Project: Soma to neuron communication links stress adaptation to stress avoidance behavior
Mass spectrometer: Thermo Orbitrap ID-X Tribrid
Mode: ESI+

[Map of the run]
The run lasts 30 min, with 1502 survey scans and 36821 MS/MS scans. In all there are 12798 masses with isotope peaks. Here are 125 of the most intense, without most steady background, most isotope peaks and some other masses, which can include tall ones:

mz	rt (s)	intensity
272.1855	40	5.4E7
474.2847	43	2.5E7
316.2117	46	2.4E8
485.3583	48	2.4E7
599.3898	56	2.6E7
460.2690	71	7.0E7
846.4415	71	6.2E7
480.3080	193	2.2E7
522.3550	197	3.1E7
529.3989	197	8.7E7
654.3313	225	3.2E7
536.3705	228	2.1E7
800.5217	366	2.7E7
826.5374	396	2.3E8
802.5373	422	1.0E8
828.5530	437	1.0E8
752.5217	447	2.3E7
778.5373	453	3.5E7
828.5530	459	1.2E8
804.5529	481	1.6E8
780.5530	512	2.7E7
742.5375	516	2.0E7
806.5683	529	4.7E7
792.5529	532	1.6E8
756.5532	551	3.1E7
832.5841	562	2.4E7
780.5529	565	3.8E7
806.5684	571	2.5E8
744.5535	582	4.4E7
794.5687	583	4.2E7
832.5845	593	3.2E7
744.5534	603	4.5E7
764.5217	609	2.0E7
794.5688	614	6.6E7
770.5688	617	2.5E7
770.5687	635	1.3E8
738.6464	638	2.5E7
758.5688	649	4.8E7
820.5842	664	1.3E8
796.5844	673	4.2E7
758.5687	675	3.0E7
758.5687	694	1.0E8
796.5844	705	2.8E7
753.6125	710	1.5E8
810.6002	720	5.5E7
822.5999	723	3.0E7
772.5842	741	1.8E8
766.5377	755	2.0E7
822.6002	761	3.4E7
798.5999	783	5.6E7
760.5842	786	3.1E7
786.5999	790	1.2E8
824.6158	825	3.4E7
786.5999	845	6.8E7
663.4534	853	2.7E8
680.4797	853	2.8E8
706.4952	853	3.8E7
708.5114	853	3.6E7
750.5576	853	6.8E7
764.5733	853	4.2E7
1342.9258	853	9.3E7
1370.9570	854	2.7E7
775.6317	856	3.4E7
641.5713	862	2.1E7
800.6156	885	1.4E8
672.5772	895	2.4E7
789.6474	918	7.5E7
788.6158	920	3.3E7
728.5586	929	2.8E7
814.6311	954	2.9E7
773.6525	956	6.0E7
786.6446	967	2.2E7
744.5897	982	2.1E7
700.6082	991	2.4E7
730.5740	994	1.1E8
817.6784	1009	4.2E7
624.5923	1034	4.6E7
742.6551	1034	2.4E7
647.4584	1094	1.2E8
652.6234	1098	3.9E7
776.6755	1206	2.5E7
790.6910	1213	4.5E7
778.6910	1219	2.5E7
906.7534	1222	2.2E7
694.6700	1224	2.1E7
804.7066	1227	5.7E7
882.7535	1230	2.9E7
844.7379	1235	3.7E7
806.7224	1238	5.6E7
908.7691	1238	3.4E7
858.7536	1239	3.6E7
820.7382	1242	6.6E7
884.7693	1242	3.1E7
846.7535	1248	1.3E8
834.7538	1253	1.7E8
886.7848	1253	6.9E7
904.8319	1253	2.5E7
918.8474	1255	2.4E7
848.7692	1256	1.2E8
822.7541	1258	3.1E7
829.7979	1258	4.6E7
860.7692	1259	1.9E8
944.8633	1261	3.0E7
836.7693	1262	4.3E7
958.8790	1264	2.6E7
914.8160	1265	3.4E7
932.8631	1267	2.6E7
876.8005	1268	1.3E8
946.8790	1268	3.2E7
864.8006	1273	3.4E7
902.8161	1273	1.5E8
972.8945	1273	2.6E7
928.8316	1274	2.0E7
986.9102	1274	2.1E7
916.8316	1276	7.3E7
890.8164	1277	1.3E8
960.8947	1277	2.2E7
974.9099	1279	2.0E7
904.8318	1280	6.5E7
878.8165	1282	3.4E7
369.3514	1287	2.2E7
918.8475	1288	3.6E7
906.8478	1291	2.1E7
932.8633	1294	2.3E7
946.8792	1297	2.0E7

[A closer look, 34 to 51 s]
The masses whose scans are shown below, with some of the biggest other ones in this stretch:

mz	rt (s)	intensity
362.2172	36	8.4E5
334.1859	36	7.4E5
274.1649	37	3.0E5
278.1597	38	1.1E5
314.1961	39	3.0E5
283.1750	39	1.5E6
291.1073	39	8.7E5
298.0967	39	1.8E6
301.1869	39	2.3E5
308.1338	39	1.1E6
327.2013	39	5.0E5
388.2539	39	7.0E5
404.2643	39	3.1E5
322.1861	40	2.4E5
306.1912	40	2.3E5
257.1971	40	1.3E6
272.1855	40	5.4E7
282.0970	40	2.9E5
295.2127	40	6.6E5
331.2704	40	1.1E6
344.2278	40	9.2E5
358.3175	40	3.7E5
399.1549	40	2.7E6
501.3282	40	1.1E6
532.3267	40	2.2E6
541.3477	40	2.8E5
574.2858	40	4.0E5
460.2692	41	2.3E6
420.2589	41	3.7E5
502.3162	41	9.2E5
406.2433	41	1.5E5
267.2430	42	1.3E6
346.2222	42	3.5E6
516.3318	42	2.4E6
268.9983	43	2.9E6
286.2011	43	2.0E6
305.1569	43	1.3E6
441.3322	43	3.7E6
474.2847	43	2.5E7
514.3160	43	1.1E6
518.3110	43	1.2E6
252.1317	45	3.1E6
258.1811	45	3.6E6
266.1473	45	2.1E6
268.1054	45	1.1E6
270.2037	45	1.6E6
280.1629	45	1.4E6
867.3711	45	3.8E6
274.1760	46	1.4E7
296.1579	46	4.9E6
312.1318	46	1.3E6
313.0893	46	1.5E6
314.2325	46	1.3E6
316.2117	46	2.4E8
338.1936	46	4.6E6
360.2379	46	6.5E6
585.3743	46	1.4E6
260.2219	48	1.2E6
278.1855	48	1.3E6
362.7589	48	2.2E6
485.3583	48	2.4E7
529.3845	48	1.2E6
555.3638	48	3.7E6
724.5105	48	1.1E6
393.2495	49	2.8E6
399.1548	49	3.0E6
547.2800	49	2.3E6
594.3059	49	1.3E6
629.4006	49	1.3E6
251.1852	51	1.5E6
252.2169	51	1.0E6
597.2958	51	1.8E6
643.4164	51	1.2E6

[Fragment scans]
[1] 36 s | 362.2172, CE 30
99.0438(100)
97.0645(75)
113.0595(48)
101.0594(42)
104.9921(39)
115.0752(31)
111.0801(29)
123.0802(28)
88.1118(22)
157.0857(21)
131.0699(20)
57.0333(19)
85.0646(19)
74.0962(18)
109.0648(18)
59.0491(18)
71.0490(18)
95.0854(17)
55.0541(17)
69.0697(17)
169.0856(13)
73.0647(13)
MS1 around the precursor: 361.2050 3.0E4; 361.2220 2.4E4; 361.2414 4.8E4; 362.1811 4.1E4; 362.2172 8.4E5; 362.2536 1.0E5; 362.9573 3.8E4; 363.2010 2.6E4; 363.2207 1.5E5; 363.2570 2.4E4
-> Fragment formulas: 113.0595 C6H9O2+, 101.0594 C5H9O2+, 99.0438 C5H7O2+, 97.0645 C6H9O+. Ion formula probably C17H32NO7+.

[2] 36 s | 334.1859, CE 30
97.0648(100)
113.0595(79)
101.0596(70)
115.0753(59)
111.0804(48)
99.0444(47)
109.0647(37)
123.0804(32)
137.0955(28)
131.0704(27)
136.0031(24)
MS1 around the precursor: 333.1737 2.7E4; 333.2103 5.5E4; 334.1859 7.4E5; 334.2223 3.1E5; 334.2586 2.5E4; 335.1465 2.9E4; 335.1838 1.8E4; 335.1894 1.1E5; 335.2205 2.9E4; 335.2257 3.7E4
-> Assigned ions: 115.0753 C6H11O2+, 113.0595 C6H9O2+, 101.0596 C5H9O2+, 97.0648 C6H9O+. Ion formula C15H28NO7+; adduct and structure open.

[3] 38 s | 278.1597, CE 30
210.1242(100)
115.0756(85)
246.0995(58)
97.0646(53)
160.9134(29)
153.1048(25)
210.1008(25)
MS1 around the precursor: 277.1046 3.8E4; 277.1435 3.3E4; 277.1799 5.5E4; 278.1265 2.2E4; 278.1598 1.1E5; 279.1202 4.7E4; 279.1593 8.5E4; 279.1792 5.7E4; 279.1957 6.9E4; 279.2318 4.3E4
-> Ion formula C12H24NO6+; adduct and structure open. This scan alone may not settle the call.

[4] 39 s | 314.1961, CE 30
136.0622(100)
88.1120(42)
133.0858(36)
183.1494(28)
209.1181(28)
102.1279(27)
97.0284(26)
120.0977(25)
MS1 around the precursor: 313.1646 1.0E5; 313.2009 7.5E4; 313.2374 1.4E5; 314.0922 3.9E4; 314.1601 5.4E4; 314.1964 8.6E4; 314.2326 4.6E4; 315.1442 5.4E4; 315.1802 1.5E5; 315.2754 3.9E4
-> Ion formula probably C16H28NO5+. This scan alone may not settle the call. The spectrum may be mixed.

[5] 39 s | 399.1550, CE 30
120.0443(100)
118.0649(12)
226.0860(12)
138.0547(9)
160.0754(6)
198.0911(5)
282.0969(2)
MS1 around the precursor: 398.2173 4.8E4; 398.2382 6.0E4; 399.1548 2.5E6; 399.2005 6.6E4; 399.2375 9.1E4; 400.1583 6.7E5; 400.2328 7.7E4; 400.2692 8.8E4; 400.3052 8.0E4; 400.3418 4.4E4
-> Fragments: 120.0443 C7H6NO+, 118.0649 C8H8N+. [M+H]+ of C21H22N2O6; best candidate, uncertain: Nc1ccccc1C(=O)OCC1OC(n2ccc3ccccc32)C(O)C(O)C1O.
Candidates for C21H22N2O6 [M+H]+, with the chance of each:
- Nc1ccccc1C(=O)OCC1OC(n2ccc3ccccc32)C(O)C(O)C1O: 0.66
- none of these: 0.34

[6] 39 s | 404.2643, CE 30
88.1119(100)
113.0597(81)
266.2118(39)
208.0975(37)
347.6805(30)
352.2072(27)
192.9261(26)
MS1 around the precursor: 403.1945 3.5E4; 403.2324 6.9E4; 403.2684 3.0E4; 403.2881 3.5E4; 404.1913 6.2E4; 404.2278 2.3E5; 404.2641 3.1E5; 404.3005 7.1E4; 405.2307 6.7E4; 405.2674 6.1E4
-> Ion formula probably C20H38NO7+. This scan alone may not settle the call. The spectrum may be mixed.

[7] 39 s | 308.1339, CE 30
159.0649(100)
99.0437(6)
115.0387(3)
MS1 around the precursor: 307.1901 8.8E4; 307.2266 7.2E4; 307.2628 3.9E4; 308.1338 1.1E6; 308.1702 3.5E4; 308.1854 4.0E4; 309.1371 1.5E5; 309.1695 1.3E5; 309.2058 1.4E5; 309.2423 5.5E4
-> Fragment formulas: 159.0649 C7H11O4+, 99.0437 C5H7O2+. Ion C12H22NO8+, likely [M+NH4]+ of C12H18O8; structure open.
Candidates for C12H18O8 [M+NH4]+, with the chance of each:
- 2,3-diacetyloxypropyl 2-acetyloxypropanoate, CC(=O)OCC(COC(=O)C(C)OC(C)=O)OC(C)=O: 0.11
- 2-(3-acetyloxypropanoyloxy)ethyl 3-acetyloxypropanoate, CC(=O)OCCC(=O)OCCOC(=O)CCOC(C)=O: 0.08
- CC(=O)OCC(COC(C)=O)OC(=O)C(C)OC(C)=O (in silico): 0.03
- 5-(1,3-diacetyloxypropan-2-yloxy)-5-oxopentanoic acid, CC(=O)OCC(COC(C)=O)OC(=O)CCCC(=O)O: 0.03
- none of these: 0.75

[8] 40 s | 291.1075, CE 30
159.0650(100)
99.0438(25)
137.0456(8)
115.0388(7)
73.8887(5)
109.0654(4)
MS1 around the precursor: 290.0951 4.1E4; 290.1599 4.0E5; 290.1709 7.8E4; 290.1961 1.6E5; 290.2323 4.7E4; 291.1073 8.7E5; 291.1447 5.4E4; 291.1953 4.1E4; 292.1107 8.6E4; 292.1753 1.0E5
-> Appears at about the same time as scan 7, and together they fit one molecule, C12H18O8, as [M+NH4]+ there and [M+H]+ here. That would make the ion C12H19O8+.

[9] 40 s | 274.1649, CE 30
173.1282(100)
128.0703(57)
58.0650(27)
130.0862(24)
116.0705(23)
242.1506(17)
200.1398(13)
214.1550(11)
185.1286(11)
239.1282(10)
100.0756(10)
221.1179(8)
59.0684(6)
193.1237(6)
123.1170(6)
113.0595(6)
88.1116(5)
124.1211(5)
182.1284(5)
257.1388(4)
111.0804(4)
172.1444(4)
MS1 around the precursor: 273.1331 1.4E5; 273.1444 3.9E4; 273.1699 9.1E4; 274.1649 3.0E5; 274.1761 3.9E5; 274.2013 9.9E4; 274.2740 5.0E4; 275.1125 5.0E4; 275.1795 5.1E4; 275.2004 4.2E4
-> By mass alone: 130.0862 C6H12NO2+, 128.0703 C6H10NO2+, 116.0705 C5H10NO2+, 100.0756 C5H10NO+, 58.0650 C3H8N+. No confident formula. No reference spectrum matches. The spectrum may be mixed.

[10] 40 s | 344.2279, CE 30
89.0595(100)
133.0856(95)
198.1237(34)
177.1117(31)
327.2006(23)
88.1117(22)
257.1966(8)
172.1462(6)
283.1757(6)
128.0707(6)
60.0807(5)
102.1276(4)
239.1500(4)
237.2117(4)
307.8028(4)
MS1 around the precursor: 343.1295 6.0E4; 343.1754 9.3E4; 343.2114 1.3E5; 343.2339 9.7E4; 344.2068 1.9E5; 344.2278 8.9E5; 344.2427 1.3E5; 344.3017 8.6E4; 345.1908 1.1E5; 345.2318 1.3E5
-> Fragment formulas: 327.2006 C14H31O8+, 177.1117 C8H17O4+, 133.0856 C6H13O3+, 89.0595 C4H9O2+. Ion formula C14H34NO8+; adduct and structure open. Likely class: Organooxygen compounds.

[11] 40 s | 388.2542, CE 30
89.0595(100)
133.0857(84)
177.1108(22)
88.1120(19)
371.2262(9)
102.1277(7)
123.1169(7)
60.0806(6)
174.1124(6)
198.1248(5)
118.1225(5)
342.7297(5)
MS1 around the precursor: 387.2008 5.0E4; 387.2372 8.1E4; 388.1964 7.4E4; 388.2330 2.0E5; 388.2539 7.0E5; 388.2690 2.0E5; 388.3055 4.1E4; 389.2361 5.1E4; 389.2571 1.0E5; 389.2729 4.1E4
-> Fragments: 371.2262 C16H35O9+, 177.1108 C8H17O4+, 174.1124 C8H16NO3+, 133.0857 C6H13O3+, 123.1169 C9H15+, 89.0595 C4H9O2+. [M+NH4]+ of C16H34O9, probably Octaethylene glycol, OCCOCCOCCOCCOCCOCCOCCOCCO. Likely class: Organooxygen compounds.
Candidates for C16H34O9 [M+NH4]+, with the chance of each:
- Octaethylene glycol, OCCOCCOCCOCCOCCOCCOCCOCCO: 0.88
- none of these: 0.12

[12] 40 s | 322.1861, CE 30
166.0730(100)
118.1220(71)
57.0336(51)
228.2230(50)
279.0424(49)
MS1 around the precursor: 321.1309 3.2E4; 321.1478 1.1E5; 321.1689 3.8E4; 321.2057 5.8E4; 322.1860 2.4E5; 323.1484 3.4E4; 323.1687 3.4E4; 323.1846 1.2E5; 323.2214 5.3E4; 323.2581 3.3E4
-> Ion formula probably C14H28NO7+. This scan alone may not settle the call. Some main peaks are unassigned, so the spectrum may be mixed.

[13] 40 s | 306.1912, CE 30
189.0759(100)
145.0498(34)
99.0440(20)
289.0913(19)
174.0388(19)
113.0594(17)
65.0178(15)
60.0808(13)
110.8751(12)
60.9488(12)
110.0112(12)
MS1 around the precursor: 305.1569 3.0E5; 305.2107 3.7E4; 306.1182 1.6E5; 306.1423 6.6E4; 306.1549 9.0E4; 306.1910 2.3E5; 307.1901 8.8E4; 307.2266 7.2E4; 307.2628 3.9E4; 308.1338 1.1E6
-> Ion formula C14H28NO6+; adduct and structure open.

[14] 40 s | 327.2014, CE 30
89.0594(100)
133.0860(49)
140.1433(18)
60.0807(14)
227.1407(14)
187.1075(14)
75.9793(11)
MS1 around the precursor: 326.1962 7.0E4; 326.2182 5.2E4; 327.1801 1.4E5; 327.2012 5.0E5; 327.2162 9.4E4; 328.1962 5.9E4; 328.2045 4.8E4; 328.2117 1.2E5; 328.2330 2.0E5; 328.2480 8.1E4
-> Peaks explained: 133.0860 C6H13O3+, 89.0594 C4H9O2+. [M+H]+ of C14H30O8; best candidate, uncertain: heptaethylene glycol, OCCOCCOCCOCCOCCOCCOCCO.
Candidates for C14H30O8 [M+H]+, with the chance of each:
- heptaethylene glycol, OCCOCCOCCOCCOCCOCCOCCO: 0.64
- none of these: 0.36

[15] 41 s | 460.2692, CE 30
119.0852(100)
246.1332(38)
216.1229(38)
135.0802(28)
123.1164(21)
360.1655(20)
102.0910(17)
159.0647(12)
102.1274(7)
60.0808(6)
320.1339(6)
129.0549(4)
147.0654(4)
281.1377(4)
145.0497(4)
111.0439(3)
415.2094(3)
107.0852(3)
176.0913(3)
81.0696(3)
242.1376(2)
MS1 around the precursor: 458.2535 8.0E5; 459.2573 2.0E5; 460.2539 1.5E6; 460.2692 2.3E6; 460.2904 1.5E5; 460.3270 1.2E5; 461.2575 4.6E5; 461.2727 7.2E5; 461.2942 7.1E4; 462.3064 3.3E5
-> By mass alone: 159.0647 C7H11O4+, 135.0802 C9H11O+, 123.1164 C9H15+, 119.0852 C9H11+, 102.0910 C5H12NO+. Tentative formulas, best first: C26H38NO6+, score 0.85. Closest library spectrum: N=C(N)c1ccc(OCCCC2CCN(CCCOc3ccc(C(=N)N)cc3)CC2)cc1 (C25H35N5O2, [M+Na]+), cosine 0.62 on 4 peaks; too weak to name it.

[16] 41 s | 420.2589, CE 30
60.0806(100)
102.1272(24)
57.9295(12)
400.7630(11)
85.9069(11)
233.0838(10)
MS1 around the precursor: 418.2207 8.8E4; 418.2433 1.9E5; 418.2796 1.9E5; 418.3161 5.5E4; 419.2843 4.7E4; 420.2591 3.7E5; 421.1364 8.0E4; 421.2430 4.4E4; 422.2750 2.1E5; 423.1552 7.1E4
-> Fragments: 102.1272 C6H16N+, 60.0806 C3H10N+. Ion formula probably C20H38NO8+.

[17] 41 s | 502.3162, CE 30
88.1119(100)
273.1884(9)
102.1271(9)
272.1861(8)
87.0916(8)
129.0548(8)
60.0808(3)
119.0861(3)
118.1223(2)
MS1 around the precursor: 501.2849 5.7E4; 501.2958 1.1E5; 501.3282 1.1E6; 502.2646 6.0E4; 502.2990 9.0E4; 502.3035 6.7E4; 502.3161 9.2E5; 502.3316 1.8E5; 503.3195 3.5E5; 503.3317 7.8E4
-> By mass alone: 102.1271 C6H16N+, 88.1119 C5H14N+, 87.0916 C4H11N2+. No confident formula. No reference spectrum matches.

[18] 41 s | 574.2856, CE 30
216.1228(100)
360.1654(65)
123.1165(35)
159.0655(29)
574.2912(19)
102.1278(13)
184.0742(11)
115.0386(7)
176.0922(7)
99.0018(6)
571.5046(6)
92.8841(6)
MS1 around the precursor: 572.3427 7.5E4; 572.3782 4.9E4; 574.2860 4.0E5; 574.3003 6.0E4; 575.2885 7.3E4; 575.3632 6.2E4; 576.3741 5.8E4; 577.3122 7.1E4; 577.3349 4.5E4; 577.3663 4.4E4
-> Assigned product ions: 360.1654 C16H26NO8+, 216.1228 C10H18NO4+, 123.1165 C9H15+. Ion formula probably C27H44NO12+.

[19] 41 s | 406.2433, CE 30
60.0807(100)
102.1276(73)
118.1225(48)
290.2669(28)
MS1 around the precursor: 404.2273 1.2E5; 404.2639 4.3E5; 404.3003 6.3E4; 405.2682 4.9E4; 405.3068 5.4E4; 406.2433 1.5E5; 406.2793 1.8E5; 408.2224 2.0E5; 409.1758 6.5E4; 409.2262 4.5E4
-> Fragments: 118.1225 C6H16NO+, 102.1276 C6H16N+, 60.0807 C3H10N+. Ion formula probably C19H36NO8+. The spectrum may be mixed.

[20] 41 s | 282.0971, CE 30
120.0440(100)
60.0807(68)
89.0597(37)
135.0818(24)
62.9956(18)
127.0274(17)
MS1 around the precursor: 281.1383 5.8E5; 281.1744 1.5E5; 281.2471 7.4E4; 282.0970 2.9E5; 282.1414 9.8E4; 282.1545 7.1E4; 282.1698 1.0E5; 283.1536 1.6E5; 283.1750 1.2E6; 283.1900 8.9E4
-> Losses from the precursor: C6H10O5 to 120.0440. By mass alone: 89.0597 C4H9O2+, 60.0807 C3H10N+. Tentative formulas, best first: C13H16NO6+, score 0.63. Top candidate: [M+H]+ of C13H15NO6. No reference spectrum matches. The spectrum may be mixed.

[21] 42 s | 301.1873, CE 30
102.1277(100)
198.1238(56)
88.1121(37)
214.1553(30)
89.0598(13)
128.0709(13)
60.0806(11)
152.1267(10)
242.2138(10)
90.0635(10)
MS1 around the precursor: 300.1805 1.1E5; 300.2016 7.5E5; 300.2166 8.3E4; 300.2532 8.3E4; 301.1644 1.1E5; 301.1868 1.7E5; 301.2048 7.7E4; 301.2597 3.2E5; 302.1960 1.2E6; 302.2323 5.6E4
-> By mass alone: 102.1277 C6H16N+, 89.0598 C4H9O2+, 88.1121 C5H14N+, 60.0806 C3H10N+. No confident formula. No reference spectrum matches. The spectrum may be mixed.

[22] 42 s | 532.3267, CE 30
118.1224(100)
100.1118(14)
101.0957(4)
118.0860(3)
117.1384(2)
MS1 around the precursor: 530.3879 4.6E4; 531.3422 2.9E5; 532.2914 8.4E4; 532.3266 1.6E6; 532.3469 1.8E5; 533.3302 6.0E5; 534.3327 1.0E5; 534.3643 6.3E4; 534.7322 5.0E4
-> Ion formula probably C30H46NO7+. Another ion of the same compound would help confirm this.

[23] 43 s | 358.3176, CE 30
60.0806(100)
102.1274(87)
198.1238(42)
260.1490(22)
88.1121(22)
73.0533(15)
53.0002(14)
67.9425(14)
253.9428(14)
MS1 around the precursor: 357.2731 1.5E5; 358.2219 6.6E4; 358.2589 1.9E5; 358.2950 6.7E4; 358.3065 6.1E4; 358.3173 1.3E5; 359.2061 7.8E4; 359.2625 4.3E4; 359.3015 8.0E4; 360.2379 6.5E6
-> By mass alone: 102.1274 C6H16N+, 88.1121 C5H14N+, 60.0806 C3H10N+. No confident formula. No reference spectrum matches. The spectrum may be mixed.

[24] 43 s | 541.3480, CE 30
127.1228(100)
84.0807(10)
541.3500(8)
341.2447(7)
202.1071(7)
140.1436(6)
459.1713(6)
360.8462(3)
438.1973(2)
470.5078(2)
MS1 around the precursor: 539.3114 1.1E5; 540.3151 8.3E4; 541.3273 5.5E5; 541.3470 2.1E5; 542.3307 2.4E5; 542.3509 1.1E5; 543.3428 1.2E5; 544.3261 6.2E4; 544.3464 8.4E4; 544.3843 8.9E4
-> By mass alone: 127.1228 C7H15N2+, 84.0807 C5H10N+. Tentative formulas, best first: C28H49N2O8+, score 0.29. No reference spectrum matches. The spectrum may be mixed.

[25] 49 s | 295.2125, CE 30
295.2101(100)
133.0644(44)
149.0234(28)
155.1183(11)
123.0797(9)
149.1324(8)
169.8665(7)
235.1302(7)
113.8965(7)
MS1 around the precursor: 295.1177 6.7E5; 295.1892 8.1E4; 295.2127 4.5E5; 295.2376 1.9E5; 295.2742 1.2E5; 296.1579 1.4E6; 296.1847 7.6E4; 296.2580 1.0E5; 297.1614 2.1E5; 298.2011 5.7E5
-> By mass alone: 149.1324 C11H17+. No confident formula. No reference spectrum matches. The spectrum may be mixed.

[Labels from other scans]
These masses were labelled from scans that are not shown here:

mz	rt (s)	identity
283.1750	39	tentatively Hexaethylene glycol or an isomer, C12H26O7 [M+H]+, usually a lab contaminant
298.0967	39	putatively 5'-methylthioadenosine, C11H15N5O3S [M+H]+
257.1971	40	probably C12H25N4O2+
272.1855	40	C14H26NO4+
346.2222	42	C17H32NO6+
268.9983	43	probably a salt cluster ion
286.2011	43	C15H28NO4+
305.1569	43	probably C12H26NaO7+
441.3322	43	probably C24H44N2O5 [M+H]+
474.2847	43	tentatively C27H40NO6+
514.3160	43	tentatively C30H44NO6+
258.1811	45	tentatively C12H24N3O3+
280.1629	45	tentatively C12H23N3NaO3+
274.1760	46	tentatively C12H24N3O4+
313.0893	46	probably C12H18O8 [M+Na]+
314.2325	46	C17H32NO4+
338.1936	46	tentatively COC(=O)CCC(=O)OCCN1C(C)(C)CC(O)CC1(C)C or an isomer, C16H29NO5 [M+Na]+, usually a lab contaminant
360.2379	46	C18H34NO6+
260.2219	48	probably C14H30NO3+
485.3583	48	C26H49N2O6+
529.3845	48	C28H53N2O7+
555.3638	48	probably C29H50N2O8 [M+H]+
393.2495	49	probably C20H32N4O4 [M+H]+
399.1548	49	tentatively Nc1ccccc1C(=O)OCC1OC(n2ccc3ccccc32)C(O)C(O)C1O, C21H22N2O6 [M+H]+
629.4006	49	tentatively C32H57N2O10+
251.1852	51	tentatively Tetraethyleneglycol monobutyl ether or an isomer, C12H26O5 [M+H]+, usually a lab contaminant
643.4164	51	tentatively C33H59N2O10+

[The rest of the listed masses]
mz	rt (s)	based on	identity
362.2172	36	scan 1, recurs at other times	tentatively C17H32NO7+ (perhaps background, or a peak's tail)
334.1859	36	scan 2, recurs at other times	C15H28NO7+ (perhaps background, or a peak's tail)
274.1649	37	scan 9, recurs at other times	unlabelled (perhaps background, or a peak's tail)
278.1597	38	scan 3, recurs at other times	probably C12H24NO6+ (perhaps background, or a peak's tail)
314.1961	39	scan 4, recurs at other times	tentatively C16H28NO5+ (the spectrum may be mixed) (perhaps background, or a peak's tail)
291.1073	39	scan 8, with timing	probably [M+H]+ of the molecule that gives 308.1338 (C12H18O8)
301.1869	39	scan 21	unlabelled
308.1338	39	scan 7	probably C12H18O8 [M+NH4]+
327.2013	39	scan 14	tentatively heptaethylene glycol, C14H30O8 [M+H]+, usually a lab contaminant
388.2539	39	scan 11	likely Octaethylene glycol, C16H34O9 [M+NH4]+, usually a lab contaminant
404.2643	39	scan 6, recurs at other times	tentatively C20H38NO7+ (the spectrum may be mixed) (perhaps background, or a peak's tail)
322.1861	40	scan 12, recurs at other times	tentatively C14H28NO7+ (the spectrum may be mixed) (perhaps background, or a peak's tail)
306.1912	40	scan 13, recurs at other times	C14H28NO6+ (perhaps background, or a peak's tail)
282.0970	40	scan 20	unlabelled
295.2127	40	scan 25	unlabelled
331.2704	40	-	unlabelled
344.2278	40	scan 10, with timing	probably [M+NH4]+ of the molecule that gives 327.2013 (tentatively heptaethylene glycol), usually a lab contaminant
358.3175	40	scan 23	unlabelled
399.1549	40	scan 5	tentatively Nc1ccccc1C(=O)OCC1OC(n2ccc3ccccc32)C(O)C(O)C1O, C21H22N2O6 [M+H]+
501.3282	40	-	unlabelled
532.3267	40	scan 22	tentatively C30H46NO7+
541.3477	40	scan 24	unlabelled
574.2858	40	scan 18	tentatively C27H44NO12+
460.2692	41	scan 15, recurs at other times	unlabelled (perhaps background, or a peak's tail)
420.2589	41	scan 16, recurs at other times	tentatively C20H38NO8+ (perhaps background, or a peak's tail)
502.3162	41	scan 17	unlabelled
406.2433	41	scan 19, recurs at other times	tentatively C19H36NO8+ (the spectrum may be mixed) (perhaps background, or a peak's tail)
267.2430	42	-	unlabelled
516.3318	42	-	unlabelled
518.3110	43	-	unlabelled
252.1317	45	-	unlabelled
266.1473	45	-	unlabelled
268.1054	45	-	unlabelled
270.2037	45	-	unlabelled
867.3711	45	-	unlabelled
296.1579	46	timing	probably [M+Na]+ of the molecule that gives 274.1760 (tentatively C12H23N3O4)
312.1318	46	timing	probably [M+K]+ of the molecule that gives 274.1760 (tentatively C12H23N3O4)
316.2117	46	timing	probably [M+H]+ of the molecule that gives 338.1936 (tentatively COC(=O)CCC(=O)OCCN1C(C)(C)CC(O)CC1(C)C or an isomer), usually a lab contaminant
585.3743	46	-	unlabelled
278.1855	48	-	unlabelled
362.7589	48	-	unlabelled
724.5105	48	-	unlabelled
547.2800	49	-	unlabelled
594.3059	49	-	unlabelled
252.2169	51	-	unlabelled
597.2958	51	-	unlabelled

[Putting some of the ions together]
- At 39 s, 2 masses probably come from one molecule, tentatively heptaethylene glycol (C14H30O8), usually a lab contaminant: 327.2013 [M+H]+ and 344.2278 [M+NH4]+.
- At 39 s, 2 masses probably come from one molecule, C12H18O8: 308.1338 [M+NH4]+ and 291.1073 [M+H]+.
- At 46 s, 2 masses probably come from one molecule, tentatively COC(=O)CCC(=O)OCCN1C(C)(C)CC(O)CC1(C)C or an isomer (C16H29NO5), usually a lab contaminant: 338.1936 [M+Na]+ and 316.2117 [M+H]+.
- At 46 s, 3 masses probably come from one molecule, C12H23N3O4: 274.1760 [M+H]+, 296.1579 [M+Na]+ and 312.1318 [M+K]+.